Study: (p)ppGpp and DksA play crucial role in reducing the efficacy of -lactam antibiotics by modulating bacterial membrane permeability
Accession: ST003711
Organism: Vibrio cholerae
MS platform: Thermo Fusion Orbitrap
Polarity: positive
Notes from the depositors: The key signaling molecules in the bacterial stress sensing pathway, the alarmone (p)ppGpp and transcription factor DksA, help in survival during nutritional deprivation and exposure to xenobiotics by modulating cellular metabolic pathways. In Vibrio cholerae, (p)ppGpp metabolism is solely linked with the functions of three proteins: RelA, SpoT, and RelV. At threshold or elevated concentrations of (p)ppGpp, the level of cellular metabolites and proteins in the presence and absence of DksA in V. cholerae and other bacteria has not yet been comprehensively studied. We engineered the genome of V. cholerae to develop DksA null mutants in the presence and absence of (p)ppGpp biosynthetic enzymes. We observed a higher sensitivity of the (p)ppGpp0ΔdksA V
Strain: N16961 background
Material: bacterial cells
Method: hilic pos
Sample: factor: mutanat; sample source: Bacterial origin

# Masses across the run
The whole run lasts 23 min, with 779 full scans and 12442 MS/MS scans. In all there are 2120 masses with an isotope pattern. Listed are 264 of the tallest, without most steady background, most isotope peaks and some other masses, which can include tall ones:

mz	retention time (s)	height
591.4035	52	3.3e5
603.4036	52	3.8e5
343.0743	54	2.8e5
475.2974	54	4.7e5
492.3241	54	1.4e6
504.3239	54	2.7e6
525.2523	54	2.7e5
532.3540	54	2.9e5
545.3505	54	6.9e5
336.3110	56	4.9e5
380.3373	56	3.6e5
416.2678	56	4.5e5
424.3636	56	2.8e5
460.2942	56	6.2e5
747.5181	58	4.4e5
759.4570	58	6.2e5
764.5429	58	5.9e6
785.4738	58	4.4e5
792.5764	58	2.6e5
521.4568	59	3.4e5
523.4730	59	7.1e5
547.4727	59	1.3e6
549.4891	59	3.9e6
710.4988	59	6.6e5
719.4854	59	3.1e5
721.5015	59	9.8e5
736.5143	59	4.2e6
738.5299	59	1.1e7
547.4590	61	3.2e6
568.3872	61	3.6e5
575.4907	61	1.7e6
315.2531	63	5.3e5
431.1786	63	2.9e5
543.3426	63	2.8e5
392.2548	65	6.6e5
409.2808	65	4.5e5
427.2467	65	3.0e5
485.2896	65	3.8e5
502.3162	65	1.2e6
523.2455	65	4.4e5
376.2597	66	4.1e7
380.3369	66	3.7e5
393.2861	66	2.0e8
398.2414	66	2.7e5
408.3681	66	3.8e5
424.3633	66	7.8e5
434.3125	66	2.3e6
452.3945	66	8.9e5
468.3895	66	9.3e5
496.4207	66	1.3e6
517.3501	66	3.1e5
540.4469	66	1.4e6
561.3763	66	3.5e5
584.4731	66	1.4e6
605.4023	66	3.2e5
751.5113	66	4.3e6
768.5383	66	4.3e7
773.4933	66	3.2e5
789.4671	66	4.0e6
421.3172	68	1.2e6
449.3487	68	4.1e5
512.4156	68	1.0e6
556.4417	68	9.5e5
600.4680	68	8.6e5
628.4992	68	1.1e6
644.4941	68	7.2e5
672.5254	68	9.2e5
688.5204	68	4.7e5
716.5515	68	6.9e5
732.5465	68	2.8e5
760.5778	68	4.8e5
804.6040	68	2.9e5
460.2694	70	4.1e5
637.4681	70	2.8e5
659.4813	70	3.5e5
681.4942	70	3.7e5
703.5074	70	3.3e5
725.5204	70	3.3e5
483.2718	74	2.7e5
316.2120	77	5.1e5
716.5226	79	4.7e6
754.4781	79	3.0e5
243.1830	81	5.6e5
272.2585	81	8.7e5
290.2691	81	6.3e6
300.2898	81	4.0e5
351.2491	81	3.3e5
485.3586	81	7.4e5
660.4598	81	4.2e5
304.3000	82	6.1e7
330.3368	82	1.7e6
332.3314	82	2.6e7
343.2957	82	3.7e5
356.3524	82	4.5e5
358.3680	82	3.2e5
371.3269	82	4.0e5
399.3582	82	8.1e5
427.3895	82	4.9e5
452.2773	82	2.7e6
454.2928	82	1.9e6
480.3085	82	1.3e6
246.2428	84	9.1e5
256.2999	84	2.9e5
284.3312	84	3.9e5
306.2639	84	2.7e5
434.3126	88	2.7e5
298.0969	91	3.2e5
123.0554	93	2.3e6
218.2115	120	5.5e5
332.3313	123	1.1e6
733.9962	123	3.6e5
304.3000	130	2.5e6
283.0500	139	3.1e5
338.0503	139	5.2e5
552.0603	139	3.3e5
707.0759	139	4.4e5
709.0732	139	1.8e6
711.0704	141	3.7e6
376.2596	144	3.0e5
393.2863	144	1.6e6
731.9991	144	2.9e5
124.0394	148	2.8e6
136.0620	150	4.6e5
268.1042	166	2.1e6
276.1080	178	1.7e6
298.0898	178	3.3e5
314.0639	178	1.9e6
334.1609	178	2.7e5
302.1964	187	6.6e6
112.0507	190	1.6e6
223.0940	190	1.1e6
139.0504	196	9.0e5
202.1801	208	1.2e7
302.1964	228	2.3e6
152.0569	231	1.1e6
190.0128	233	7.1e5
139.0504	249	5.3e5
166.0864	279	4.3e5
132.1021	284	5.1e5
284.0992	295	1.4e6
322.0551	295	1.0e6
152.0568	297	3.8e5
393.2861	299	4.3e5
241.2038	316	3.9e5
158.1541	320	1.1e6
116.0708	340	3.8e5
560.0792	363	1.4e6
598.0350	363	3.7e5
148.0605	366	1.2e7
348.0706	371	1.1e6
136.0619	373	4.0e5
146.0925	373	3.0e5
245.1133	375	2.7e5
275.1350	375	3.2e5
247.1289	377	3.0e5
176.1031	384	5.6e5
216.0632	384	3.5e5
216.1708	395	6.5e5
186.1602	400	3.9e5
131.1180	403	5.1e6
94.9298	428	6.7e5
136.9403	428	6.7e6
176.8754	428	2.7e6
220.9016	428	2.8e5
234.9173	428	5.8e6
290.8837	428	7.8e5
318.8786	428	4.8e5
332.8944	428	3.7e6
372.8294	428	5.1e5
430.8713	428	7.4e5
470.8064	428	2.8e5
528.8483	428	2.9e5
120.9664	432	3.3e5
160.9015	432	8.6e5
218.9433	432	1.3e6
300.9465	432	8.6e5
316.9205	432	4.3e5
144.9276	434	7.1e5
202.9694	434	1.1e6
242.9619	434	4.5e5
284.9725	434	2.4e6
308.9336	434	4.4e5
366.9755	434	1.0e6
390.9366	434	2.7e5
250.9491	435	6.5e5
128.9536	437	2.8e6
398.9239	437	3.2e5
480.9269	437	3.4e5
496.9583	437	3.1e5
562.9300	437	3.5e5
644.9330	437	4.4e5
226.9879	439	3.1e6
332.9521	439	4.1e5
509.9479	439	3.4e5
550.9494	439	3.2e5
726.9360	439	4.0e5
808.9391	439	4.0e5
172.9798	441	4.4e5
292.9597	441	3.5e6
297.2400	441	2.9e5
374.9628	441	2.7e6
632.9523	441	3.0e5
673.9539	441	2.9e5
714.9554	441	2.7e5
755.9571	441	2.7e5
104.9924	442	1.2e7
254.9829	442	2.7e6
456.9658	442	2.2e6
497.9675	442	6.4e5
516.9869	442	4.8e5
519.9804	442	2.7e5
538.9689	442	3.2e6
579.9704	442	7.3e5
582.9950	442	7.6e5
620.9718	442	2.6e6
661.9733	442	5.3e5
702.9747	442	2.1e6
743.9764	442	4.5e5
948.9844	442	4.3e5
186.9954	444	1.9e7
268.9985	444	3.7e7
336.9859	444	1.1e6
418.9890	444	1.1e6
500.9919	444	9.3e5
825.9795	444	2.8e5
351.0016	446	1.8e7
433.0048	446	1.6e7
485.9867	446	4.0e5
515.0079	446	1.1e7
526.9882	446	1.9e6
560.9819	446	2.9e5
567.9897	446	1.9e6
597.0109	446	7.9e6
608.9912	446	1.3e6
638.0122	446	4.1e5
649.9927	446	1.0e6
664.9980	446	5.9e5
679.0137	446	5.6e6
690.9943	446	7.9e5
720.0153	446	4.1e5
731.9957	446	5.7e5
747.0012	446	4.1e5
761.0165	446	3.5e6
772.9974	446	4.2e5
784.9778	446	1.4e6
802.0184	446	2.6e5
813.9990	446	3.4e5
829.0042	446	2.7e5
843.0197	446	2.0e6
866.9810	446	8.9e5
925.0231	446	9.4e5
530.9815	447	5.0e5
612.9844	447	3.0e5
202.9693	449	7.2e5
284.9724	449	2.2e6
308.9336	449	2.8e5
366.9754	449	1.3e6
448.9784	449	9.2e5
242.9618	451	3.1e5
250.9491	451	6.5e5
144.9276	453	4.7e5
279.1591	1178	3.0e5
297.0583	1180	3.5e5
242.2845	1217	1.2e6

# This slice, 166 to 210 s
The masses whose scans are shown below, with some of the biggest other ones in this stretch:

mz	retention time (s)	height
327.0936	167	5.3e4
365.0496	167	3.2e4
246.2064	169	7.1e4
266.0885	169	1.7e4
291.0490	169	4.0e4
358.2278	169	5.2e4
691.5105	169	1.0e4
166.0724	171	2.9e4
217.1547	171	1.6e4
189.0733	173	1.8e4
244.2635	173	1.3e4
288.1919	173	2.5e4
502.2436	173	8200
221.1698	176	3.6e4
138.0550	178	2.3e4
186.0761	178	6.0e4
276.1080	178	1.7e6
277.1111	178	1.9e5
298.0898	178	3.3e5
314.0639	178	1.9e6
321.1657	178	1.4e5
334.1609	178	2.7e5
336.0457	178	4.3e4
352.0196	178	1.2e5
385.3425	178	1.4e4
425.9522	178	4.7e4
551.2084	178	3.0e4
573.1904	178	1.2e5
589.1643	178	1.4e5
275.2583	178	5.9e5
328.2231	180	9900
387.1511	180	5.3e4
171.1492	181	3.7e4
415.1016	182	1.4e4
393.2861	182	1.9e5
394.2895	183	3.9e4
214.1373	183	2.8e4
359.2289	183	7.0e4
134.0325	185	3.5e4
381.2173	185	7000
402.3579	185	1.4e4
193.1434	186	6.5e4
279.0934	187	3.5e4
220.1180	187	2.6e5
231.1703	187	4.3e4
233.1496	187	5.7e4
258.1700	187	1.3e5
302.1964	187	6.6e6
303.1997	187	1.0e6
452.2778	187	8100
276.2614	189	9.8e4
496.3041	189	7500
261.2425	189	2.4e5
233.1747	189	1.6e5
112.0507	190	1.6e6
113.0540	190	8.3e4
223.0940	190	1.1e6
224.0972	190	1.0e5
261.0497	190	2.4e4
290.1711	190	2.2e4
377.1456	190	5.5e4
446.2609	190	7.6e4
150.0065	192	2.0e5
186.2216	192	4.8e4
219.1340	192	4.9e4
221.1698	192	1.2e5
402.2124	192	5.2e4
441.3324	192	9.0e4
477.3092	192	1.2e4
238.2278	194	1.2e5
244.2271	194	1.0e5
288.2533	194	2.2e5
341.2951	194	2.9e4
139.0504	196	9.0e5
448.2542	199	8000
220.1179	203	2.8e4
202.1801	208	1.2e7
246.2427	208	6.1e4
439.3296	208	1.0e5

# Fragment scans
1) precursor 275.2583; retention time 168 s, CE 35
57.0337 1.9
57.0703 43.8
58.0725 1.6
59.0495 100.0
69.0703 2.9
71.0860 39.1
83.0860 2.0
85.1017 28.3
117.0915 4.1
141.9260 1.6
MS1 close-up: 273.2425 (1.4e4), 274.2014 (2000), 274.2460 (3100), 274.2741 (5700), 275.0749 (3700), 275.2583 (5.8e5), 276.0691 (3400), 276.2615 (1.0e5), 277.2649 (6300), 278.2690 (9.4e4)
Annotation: Assigned ions: 117.0915 C6H13O2+, 85.1017 C6H13+, 71.0860 C5H11+, 59.0495 C3H7O+, 57.0703 C4H9+. Likely formula C16H34O3 ([M+H]+, ion C16H35O3+).
Chance of each structure for C16H34O3 [M+H]+:
1-(1-decoxypropan-2-yloxy)propan-2-ol, CCCCCCCCCCOCC(C)OCC(C)O 11%
CC(C)CCCC(C)CCOCC(C)OCC(C)O (in silico) 8%
none of these 81%

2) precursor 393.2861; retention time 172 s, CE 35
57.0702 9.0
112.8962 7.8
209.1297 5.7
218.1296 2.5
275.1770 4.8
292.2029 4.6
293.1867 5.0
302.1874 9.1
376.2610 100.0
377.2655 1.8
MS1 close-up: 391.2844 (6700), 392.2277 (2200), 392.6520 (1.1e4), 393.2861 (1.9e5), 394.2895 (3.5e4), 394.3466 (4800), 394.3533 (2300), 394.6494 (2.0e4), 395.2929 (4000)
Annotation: Neutral losses: NH3 to 376.2610. Peaks explained: 376.2610 C21H34N3O3+, 293.1867 C16H25N2O3+, 209.1297 C11H17N2O2+, 57.0702 C4H9+. Tentatively CC(C)(C)C(=O)Nc1cc(NC(=O)C(C)(C)C)cc(NC(=O)C(C)(C)C)c1 or a related isomer (C21H33N3O3, [M+NH4]+).
Chance of each structure for C21H33N3O3 [M+NH4]+:
CC(C)(C)C(=O)Nc1cc(NC(=O)C(C)(C)C)cc(NC(=O)C(C)(C)C)c1 36%
none of these 64%

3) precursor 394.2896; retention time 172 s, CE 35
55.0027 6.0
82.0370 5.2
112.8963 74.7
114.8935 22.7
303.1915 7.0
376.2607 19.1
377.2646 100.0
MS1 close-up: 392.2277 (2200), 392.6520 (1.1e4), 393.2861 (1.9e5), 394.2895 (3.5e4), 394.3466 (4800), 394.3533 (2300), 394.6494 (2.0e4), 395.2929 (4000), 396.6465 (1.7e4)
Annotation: Neutral losses: NH3 to 377.2646. Ion formula probably C21H37N4O3+. What was isolated is the M+1 isotope of that ion.

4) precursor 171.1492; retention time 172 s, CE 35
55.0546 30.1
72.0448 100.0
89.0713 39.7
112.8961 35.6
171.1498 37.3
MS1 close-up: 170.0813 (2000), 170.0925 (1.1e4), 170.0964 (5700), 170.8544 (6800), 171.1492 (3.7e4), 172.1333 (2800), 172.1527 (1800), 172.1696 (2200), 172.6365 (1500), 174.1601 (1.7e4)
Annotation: Fragment formulas: 89.0713 C3H9N2O+, 72.0448 C3H6NO+, 55.0546 C4H7+. Likely formula C9H18N2O ([M+H]+, ion C9H19N2O+).
Chance of each structure for C9H18N2O [M+H]+:
3-Cyclohexyl-1,1-dimethylurea, CN(C)C(=O)NC1CCCCC1 20%
none of these 80%

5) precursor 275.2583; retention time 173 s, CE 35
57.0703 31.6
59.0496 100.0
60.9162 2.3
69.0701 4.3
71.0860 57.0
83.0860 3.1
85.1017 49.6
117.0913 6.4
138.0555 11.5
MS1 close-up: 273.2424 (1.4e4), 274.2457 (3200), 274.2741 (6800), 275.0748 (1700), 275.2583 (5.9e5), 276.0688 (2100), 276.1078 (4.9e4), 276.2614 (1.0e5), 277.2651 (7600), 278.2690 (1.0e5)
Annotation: Assigned ions: 85.1017 C6H13+, 71.0860 C5H11+, 59.0496 C3H7O+, 57.0703 C4H9+. Likely formula C16H34O3 ([M+H]+, ion C16H35O3+).
Chance of each structure for C16H34O3 [M+H]+:
1-(1-decoxypropan-2-yloxy)propan-2-ol, CCCCCCCCCCOCC(C)OCC(C)O 11%
CC(C)CCCC(C)CCOCC(C)OCC(C)O (in silico) 8%
none of these 81%

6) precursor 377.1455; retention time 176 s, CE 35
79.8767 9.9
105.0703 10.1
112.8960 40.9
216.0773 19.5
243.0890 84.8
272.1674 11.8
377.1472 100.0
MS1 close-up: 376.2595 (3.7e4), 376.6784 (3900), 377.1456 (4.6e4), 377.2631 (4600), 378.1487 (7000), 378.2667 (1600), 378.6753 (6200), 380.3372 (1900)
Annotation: Assigned product ions: 243.0890 C12H11N4O2+, 216.0773 C11H10N3O2+, 105.0703 C8H9+. [M+H]+ of C17H20N4O6; best candidate, uncertain: Riboflavin, Cc1cc2nc3c(=O)[nH]c(=O)nc-3n(CC(O)C(O)C(O)CO)c2cc1C.
Chance of each structure for C17H20N4O6 [M+H]+:
Riboflavin, Cc1cc2nc3c(=O)[nH]c(=O)nc-3n(CC(O)C(O)C(O)CO)c2cc1C 58%
Cc1ccc2c(nc3c(=O)[nH]c(=O)nc-3n2CC(O)C(O)C(O)CO)c1C 6%
none of these 36%

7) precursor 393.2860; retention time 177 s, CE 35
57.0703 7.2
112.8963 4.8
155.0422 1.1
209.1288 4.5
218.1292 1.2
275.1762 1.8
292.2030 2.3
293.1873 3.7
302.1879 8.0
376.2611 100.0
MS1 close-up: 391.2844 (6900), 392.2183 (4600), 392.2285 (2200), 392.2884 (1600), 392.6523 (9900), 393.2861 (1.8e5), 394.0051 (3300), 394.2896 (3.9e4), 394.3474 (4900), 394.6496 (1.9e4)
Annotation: Neutral losses: NH3 to 376.2611. Fragments: 376.2611 C21H34N3O3+, 209.1288 C11H17N2O2+, 57.0703 C4H9+. Tentatively CC(C)(C)C(=O)Nc1cc(NC(=O)C(C)(C)C)cc(NC(=O)C(C)(C)C)c1 or a related isomer (C21H33N3O3, [M+NH4]+). Class: Benzene and substituted derivatives.
Chance of each structure for C21H33N3O3 [M+NH4]+:
CC(C)(C)C(=O)Nc1cc(NC(=O)C(C)(C)C)cc(NC(=O)C(C)(C)C)c1 36%
none of these 64%

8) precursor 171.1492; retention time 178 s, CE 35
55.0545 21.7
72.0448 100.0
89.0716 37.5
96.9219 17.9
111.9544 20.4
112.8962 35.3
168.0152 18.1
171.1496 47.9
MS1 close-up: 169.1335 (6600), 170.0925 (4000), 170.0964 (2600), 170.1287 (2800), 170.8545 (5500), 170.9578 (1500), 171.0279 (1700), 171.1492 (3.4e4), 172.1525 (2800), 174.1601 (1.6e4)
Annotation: Assigned product ions: 89.0716 C3H9N2O+, 72.0448 C3H6NO+, 55.0545 C4H7+. Likely formula C9H18N2O ([M+H]+, ion C9H19N2O+).
Chance of each structure for C9H18N2O [M+H]+:
3-Cyclohexyl-1,1-dimethylurea, CN(C)C(=O)NC1CCCCC1 19%
none of these 81%

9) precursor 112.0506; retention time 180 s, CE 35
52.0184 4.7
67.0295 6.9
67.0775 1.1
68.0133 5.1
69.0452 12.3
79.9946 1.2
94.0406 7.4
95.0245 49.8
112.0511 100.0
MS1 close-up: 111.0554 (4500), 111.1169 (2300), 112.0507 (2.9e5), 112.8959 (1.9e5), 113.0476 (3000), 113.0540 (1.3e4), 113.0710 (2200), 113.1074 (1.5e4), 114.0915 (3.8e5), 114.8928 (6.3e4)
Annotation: Assigned ions: 95.0245 C4H3N2O+, 94.0406 C4H4N3+, 69.0452 C3H5N2+, 68.0133 C3H2NO+, 67.0295 C3H3N2+, 52.0184 C3H2N+. C4H5N3O, seen as [M+H]+. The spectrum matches Cytosine, N=c1ccnc(O)[nH]1 (MSI level 2).

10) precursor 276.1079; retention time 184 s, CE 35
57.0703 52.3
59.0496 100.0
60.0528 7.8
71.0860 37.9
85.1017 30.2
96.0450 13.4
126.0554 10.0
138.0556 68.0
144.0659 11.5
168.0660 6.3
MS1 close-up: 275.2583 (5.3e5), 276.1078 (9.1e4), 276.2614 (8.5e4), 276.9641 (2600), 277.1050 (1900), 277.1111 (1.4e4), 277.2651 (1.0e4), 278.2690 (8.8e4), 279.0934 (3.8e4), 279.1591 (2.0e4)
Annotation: Assigned product ions: 138.0556 C7H8NO2+, 59.0496 C3H7O+. Ion formula probably C11H18NO7+.
Chance of each structure:
CC(O)=NC1C2OCC(O2)C(O)C1OC(C)C(=O)O as [M+H]+ 24%
N-Acetylmuramic Acid, CC(=O)NC1C(O)OC(CO)C(O)C1OC(C)C(=O)O as [M+H-H2O]+ 21%
C=CC(=O)N(C(C)=O)C1C(O)OC(CO)C(O)C1O as [M+H]+ 4%
none of these 51%

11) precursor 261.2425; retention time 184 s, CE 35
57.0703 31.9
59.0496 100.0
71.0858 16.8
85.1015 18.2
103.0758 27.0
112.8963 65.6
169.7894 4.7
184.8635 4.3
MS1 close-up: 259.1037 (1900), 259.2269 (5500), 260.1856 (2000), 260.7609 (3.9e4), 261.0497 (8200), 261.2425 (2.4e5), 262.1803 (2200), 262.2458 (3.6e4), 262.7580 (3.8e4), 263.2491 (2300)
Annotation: Assigned product ions: 103.0758 C5H11O2+, 85.1015 C6H13+, 59.0496 C3H7O+, 57.0703 C4H9+. Likely formula C15H32O3 ([M+H]+, ion C15H33O3+). Class: Organooxygen compounds.
Chance of each structure for C15H32O3 [M+H]+:
1-[2-(2-methoxyethoxy)ethoxy]decane, CCCCCCCCCCOCCOCCOC 45%
none of these 55%

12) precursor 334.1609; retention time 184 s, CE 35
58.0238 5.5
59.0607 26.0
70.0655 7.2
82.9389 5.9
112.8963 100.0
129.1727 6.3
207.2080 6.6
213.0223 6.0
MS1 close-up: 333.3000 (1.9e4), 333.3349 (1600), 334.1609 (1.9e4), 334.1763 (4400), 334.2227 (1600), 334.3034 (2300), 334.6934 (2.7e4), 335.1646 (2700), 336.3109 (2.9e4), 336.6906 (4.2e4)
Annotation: No formula scored well. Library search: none. The spectrum may be mixed.

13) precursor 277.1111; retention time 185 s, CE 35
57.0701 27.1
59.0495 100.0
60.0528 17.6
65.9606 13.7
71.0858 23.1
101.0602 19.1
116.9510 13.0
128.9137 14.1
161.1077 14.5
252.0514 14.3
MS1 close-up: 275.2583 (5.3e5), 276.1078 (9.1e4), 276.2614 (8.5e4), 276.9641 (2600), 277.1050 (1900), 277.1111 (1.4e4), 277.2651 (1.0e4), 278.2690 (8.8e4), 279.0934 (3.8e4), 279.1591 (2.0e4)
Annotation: Likely N-Acetylmuramic Acid, CC(=O)NC1C(O)OC(CO)C(O)C1OC(C)C(=O)O (C11H19NO8, [M+H-H2O]+). What was isolated is the M+1 isotope of that ion. The spectrum may be mixed.

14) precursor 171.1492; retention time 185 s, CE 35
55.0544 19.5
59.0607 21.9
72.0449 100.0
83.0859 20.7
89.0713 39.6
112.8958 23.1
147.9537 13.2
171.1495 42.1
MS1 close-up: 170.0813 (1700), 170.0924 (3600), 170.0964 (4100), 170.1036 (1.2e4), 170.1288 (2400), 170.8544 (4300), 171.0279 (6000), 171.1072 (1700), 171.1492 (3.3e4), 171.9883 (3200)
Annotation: Peaks explained: 89.0713 C3H9N2O+, 83.0859 C6H11+, 72.0449 C3H6NO+, 59.0607 C2H7N2+. [M+H]+ of C9H18N2O; best candidate, uncertain: 3-Cyclohexyl-1,1-dimethylurea, CN(C)C(=O)NC1CCCCC1.
Chance of each structure for C9H18N2O [M+H]+:
3-Cyclohexyl-1,1-dimethylurea, CN(C)C(=O)NC1CCCCC1 59%
N,N,4,4,6-pentamethyl-5,6-dihydro-1,3-oxazin-2-amine, CC1CC(C)(C)N=C(N(C)C)O1 5%
none of these 36%

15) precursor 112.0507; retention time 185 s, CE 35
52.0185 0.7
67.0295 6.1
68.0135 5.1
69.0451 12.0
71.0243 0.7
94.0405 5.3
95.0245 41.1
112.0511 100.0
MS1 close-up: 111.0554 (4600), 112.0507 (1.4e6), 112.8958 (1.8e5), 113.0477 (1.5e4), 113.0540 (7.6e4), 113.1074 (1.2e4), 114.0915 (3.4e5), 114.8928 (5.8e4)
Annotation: Neutral losses: H3N (ammonia) to 95.0245. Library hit: Cytosine; C4H5N3O; [M+H]+; N=c1ccnc(O)[nH]1.

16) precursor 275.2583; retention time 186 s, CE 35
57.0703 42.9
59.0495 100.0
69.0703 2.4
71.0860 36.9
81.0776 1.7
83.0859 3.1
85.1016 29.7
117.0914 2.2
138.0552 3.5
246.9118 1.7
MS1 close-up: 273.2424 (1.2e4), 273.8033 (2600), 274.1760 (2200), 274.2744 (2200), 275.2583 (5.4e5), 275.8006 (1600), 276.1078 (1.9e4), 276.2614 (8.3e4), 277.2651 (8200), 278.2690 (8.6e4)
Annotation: Likely formula C16H34O3 ([M+H]+, ion C16H35O3+).
Chance of each structure for C16H34O3 [M+H]+:
1-(1-decoxypropan-2-yloxy)propan-2-ol, CCCCCCCCCCOCC(C)OCC(C)O 11%
CC(C)CCCC(C)CCOCC(C)OCC(C)O (in silico) 8%
none of these 81%

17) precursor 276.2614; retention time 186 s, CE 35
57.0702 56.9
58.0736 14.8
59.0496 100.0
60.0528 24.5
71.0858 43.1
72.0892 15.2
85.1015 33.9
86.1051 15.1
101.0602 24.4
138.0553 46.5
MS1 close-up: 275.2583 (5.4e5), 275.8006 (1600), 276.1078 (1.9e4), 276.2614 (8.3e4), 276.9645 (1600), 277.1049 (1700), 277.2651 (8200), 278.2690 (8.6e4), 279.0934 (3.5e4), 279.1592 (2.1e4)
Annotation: Likely formula C16H34O3 ([M+H]+, ion C16H35O3+). What was isolated is the M+1 isotope of that ion.

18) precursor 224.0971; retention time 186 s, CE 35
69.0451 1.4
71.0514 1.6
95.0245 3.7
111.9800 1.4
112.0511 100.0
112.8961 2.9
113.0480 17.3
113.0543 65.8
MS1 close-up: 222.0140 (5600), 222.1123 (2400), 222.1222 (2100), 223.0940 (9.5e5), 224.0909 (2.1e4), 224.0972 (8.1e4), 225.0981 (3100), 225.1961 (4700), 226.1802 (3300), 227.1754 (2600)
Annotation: The ion is C8H11N6O2+. What was isolated is the M+1 isotope of that ion.

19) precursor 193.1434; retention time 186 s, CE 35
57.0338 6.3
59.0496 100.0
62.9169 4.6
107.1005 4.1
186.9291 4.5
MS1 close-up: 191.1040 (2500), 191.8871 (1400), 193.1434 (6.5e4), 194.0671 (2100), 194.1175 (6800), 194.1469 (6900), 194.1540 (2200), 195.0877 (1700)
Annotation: Peaks explained: 59.0496 C3H7O+, 57.0338 C3H5O+. Likely formula C9H20O4 ([M+H]+, ion C9H21O4+).

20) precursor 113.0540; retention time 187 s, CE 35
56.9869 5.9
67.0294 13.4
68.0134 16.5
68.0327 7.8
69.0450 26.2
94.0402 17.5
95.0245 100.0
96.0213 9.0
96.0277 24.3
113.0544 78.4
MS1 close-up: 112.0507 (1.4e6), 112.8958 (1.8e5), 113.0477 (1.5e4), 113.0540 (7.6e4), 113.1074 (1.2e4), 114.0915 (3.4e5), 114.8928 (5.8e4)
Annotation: Likely Cytosine, N=c1ccnc(O)[nH]1 (C4H5N3O, [M+H]+). What was isolated is the M+1 isotope of that ion. The spectrum may be mixed.

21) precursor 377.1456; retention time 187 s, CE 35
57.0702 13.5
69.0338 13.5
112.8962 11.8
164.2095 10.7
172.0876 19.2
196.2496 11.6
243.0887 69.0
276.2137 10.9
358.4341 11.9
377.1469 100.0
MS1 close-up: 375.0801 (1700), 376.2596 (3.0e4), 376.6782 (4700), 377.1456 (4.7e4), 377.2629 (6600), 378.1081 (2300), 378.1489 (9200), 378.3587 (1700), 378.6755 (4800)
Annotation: Assigned ions: 243.0887 C12H11N4O2+, 172.0876 C10H10N3+. [M+H]+ of C17H20N4O6; best candidate, uncertain: Riboflavin, Cc1cc2nc3c(=O)[nH]c(=O)nc-3n(CC(O)C(O)C(O)CO)c2cc1C. Class: Pteridines and derivatives.
Chance of each structure for C17H20N4O6 [M+H]+:
Riboflavin, Cc1cc2nc3c(=O)[nH]c(=O)nc-3n(CC(O)C(O)C(O)CO)c2cc1C 69%
Cc1ccc2c(nc3c(=O)[nH]c(=O)nc-3n2CC(O)C(O)C(O)CO)c1C 9%
none of these 22%

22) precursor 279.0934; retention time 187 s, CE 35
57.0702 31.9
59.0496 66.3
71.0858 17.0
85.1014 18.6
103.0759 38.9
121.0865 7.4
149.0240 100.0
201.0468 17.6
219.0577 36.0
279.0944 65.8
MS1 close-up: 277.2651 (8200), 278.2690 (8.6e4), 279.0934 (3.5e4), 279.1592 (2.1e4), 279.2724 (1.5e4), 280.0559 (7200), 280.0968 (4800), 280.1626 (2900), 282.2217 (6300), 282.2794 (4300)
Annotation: Ion formula probably C18H16OP+. The spectrum may be mixed.

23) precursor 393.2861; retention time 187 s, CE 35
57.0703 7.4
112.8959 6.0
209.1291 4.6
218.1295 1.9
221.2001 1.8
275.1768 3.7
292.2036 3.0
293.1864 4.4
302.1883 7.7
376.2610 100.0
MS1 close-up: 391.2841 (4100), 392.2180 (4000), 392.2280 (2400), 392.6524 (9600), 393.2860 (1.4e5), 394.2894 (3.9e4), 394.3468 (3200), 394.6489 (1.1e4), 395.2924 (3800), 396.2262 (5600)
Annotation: Neutral losses: NH3 to 376.2610. Peaks explained: 376.2610 C21H34N3O3+, 57.0703 C4H9+. Tentatively CC(C)(C)C(=O)Nc1cc(NC(=O)C(C)(C)C)cc(NC(=O)C(C)(C)C)c1 or a related isomer (C21H33N3O3, [M+NH4]+).
Chance of each structure for C21H33N3O3 [M+NH4]+:
CC(C)(C)C(=O)Nc1cc(NC(=O)C(C)(C)C)cc(NC(=O)C(C)(C)C)c1 36%
none of these 64%

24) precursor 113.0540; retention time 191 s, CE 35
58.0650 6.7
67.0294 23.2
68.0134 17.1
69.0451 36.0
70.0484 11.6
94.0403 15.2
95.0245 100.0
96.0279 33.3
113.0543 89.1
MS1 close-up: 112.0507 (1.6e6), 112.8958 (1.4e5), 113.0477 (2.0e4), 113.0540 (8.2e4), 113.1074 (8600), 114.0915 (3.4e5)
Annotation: Likely Cytosine, N=c1ccnc(O)[nH]1 (C4H5N3O, [M+H]+). What was isolated is the M+1 isotope of that ion. The spectrum may be mixed.

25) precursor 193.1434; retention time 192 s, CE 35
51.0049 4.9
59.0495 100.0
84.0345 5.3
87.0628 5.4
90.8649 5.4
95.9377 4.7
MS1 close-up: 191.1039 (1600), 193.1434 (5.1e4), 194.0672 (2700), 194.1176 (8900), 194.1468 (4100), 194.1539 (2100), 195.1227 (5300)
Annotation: Ion formula probably C9H21O4+.

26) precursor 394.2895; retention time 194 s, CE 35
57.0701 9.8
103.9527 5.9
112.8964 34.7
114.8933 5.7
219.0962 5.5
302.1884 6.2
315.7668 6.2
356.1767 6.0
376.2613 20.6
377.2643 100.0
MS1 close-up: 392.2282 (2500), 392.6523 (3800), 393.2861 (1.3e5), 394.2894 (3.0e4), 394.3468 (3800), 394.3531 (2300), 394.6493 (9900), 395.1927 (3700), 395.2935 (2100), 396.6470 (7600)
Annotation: Neutral losses: NH3 to 377.2643. Ion formula probably C21H37N4O3+. What was isolated is the M+1 isotope of that ion.

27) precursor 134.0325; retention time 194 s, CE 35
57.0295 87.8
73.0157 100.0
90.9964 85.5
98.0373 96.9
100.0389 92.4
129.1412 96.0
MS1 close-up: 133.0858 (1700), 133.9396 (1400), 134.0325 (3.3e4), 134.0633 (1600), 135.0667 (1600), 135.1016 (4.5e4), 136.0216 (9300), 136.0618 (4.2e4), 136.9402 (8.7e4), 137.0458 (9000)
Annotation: The ion is C4H5N3NaO+. Another ion of the same compound would help confirm this. Some main peaks are unassigned, so the spectrum may be mixed.

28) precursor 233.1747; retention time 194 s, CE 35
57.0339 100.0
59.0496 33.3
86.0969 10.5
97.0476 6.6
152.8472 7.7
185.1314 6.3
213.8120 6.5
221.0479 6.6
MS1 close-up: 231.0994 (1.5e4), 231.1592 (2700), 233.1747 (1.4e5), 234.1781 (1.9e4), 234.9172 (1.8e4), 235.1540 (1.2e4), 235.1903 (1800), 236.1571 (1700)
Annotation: No formula scored well. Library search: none.

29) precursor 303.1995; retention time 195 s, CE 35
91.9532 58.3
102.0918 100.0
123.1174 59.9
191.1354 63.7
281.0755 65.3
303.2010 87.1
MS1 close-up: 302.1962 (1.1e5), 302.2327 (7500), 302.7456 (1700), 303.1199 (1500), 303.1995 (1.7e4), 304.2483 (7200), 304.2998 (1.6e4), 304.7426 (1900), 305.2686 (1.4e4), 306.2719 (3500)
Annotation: Ion formula probably C15H28NO5+. What was isolated is the M+1 isotope of that ion.

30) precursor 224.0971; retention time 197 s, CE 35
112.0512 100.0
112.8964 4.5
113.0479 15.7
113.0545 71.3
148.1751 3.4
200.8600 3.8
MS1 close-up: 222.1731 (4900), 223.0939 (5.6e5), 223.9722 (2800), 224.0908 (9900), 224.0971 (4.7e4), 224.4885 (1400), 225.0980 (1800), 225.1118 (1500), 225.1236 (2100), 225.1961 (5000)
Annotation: The ion is C8H11N6O2+. What was isolated is the M+1 isotope of that ion.

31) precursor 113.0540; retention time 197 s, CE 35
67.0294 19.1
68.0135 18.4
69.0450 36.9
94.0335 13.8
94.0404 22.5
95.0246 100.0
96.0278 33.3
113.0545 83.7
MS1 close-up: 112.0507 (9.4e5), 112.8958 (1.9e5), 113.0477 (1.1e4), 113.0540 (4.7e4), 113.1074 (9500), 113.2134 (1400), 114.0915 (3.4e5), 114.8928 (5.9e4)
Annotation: Likely Cytosine, N=c1ccnc(O)[nH]1 (C4H5N3O, [M+H]+). What was isolated is the M+1 isotope of that ion. The spectrum may be mixed.

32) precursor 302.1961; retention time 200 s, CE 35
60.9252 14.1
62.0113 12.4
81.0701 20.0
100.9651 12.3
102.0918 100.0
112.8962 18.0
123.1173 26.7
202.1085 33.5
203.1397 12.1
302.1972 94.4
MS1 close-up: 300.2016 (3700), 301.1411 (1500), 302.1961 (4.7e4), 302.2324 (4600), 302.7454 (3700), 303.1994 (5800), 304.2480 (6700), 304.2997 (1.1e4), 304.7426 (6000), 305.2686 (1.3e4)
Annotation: Fragment formulas: 202.1085 C9H16NO4+, 123.1173 C9H15+, 102.0918 C5H12NO+. Likely formula C15H27NO5 ([M+H]+, ion C15H28NO5+).
Chance of each structure for C15H27NO5 [M+H]+:
CC1(C)CC(O)CC(C)(C)N1CCOC(=O)CCC(=O)O 27%
none of these 73%

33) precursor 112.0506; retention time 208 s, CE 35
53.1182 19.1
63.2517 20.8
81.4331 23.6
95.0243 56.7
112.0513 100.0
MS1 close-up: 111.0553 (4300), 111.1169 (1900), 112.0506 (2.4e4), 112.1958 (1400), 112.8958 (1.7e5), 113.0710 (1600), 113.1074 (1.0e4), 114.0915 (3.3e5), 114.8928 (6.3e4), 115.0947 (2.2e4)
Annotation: This mass peaks at the same time as that of scan 27, and together they fit one molecule, C4H5N3O, as [M+Na]+ there and [M+H]+ here. The ion is then C4H6N3O+.

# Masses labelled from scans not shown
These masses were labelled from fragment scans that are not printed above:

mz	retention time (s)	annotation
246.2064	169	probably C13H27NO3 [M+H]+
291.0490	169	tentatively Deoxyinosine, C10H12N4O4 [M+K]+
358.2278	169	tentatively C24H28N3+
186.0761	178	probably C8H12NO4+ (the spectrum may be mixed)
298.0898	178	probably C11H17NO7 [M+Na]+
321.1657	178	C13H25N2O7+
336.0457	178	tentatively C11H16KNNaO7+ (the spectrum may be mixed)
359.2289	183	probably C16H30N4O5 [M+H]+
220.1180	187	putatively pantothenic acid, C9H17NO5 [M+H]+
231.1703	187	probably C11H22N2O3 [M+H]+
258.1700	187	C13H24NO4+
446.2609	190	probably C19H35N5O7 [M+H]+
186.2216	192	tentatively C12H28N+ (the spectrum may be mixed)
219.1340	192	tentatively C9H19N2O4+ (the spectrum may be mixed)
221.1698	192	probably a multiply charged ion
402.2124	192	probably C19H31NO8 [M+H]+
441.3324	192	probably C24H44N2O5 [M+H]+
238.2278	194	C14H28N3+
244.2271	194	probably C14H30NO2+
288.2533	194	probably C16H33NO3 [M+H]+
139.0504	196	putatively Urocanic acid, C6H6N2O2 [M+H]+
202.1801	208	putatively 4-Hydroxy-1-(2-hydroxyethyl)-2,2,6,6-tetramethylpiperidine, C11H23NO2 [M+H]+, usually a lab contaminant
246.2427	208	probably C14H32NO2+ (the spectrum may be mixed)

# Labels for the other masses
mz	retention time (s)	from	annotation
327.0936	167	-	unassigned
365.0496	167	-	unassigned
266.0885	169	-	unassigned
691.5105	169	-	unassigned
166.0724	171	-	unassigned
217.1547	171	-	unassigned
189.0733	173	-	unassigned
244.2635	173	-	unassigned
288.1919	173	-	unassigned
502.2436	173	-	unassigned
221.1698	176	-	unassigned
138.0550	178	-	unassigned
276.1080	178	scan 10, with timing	probably [M+H]+ of the molecule that gives 298.0898 (C11H17NO7)
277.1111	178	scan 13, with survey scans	probably an isotope peak of 276.1080
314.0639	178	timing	probably [M+K]+ of the molecule that gives 298.0898 (C11H17NO7)
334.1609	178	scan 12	unassigned
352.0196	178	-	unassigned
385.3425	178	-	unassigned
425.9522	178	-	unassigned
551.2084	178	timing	probably [2M+H]+ of the molecule that gives 298.0898 (C11H17NO7)
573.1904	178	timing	probably [2M+Na]+ of the molecule that gives 298.0898 (C11H17NO7)
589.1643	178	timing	probably [2M+K]+ of the molecule that gives 298.0898 (C11H17NO7)
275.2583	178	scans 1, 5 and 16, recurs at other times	probably C16H34O3 [M+H]+ (perhaps background, or a peak's tail)
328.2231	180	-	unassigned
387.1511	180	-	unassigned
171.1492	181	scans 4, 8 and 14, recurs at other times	tentatively 3-Cyclohexyl-1,1-dimethylurea, C9H18N2O [M+H]+ (perhaps background, or a peak's tail)
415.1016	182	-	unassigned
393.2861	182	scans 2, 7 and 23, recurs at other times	tentatively CC(C)(C)C(=O)Nc1cc(NC(=O)C(C)(C)C)cc(NC(=O)C(C)(C)C)c1 or an isomer, C21H33N3O3 [M+NH4]+, usually a lab contaminant (perhaps background, or a peak's tail)
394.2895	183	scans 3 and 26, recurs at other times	perhaps an isotope peak of C21H37N4O3+ (perhaps background, or a peak's tail)
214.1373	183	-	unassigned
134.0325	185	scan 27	probably C4H5N3NaO+ (the spectrum may be mixed)
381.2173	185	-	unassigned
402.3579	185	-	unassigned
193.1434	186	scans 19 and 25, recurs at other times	probably C9H20O4 [M+H]+ (perhaps background, or a peak's tail)
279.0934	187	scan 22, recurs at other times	tentatively C18H16OP+ (the spectrum may be mixed) (perhaps background, or a peak's tail)
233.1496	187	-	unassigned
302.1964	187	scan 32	probably C15H27NO5 [M+H]+
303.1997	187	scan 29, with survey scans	probably an isotope peak of 302.1964
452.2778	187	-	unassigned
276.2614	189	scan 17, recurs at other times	perhaps an isotope peak of C16H35O3+ (perhaps background, or a peak's tail)
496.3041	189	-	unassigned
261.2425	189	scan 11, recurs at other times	probably C15H32O3 [M+H]+ (perhaps background, or a peak's tail)
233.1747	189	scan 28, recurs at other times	unassigned (perhaps background, or a peak's tail)
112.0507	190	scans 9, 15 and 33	putatively Cytosine, C4H5N3O [M+H]+
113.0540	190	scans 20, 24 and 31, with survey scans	probably an isotope peak of 112.0507
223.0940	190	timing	probably [2M+H]+ of the molecule that gives 112.0507 (putatively Cytosine)
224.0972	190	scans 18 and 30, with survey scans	probably an isotope peak of 223.0940
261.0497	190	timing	probably [2M+K]+ of the molecule that gives 112.0507 (putatively Cytosine)
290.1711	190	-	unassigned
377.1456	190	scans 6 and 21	tentatively Riboflavin, C17H20N4O6 [M+H]+
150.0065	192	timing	probably [M+K]+ of the molecule that gives 112.0507 (putatively Cytosine)
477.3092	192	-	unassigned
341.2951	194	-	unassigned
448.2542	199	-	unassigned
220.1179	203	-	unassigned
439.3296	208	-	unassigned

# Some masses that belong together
- At 178 s, 6 masses probably come from one molecule, C11H17NO7: 298.0898 [M+Na]+, 276.1080 [M+H]+, 314.0639 [M+K]+, 551.2084 [2M+H]+, 573.1904 [2M+Na]+ and 589.1643 [2M+K]+.
- At 190 s, 4 masses probably come from one molecule, putatively Cytosine (C4H5N3O): 112.0507 [M+H]+, 150.0065 [M+K]+, 223.0940 [2M+H]+ and 261.0497 [2M+K]+.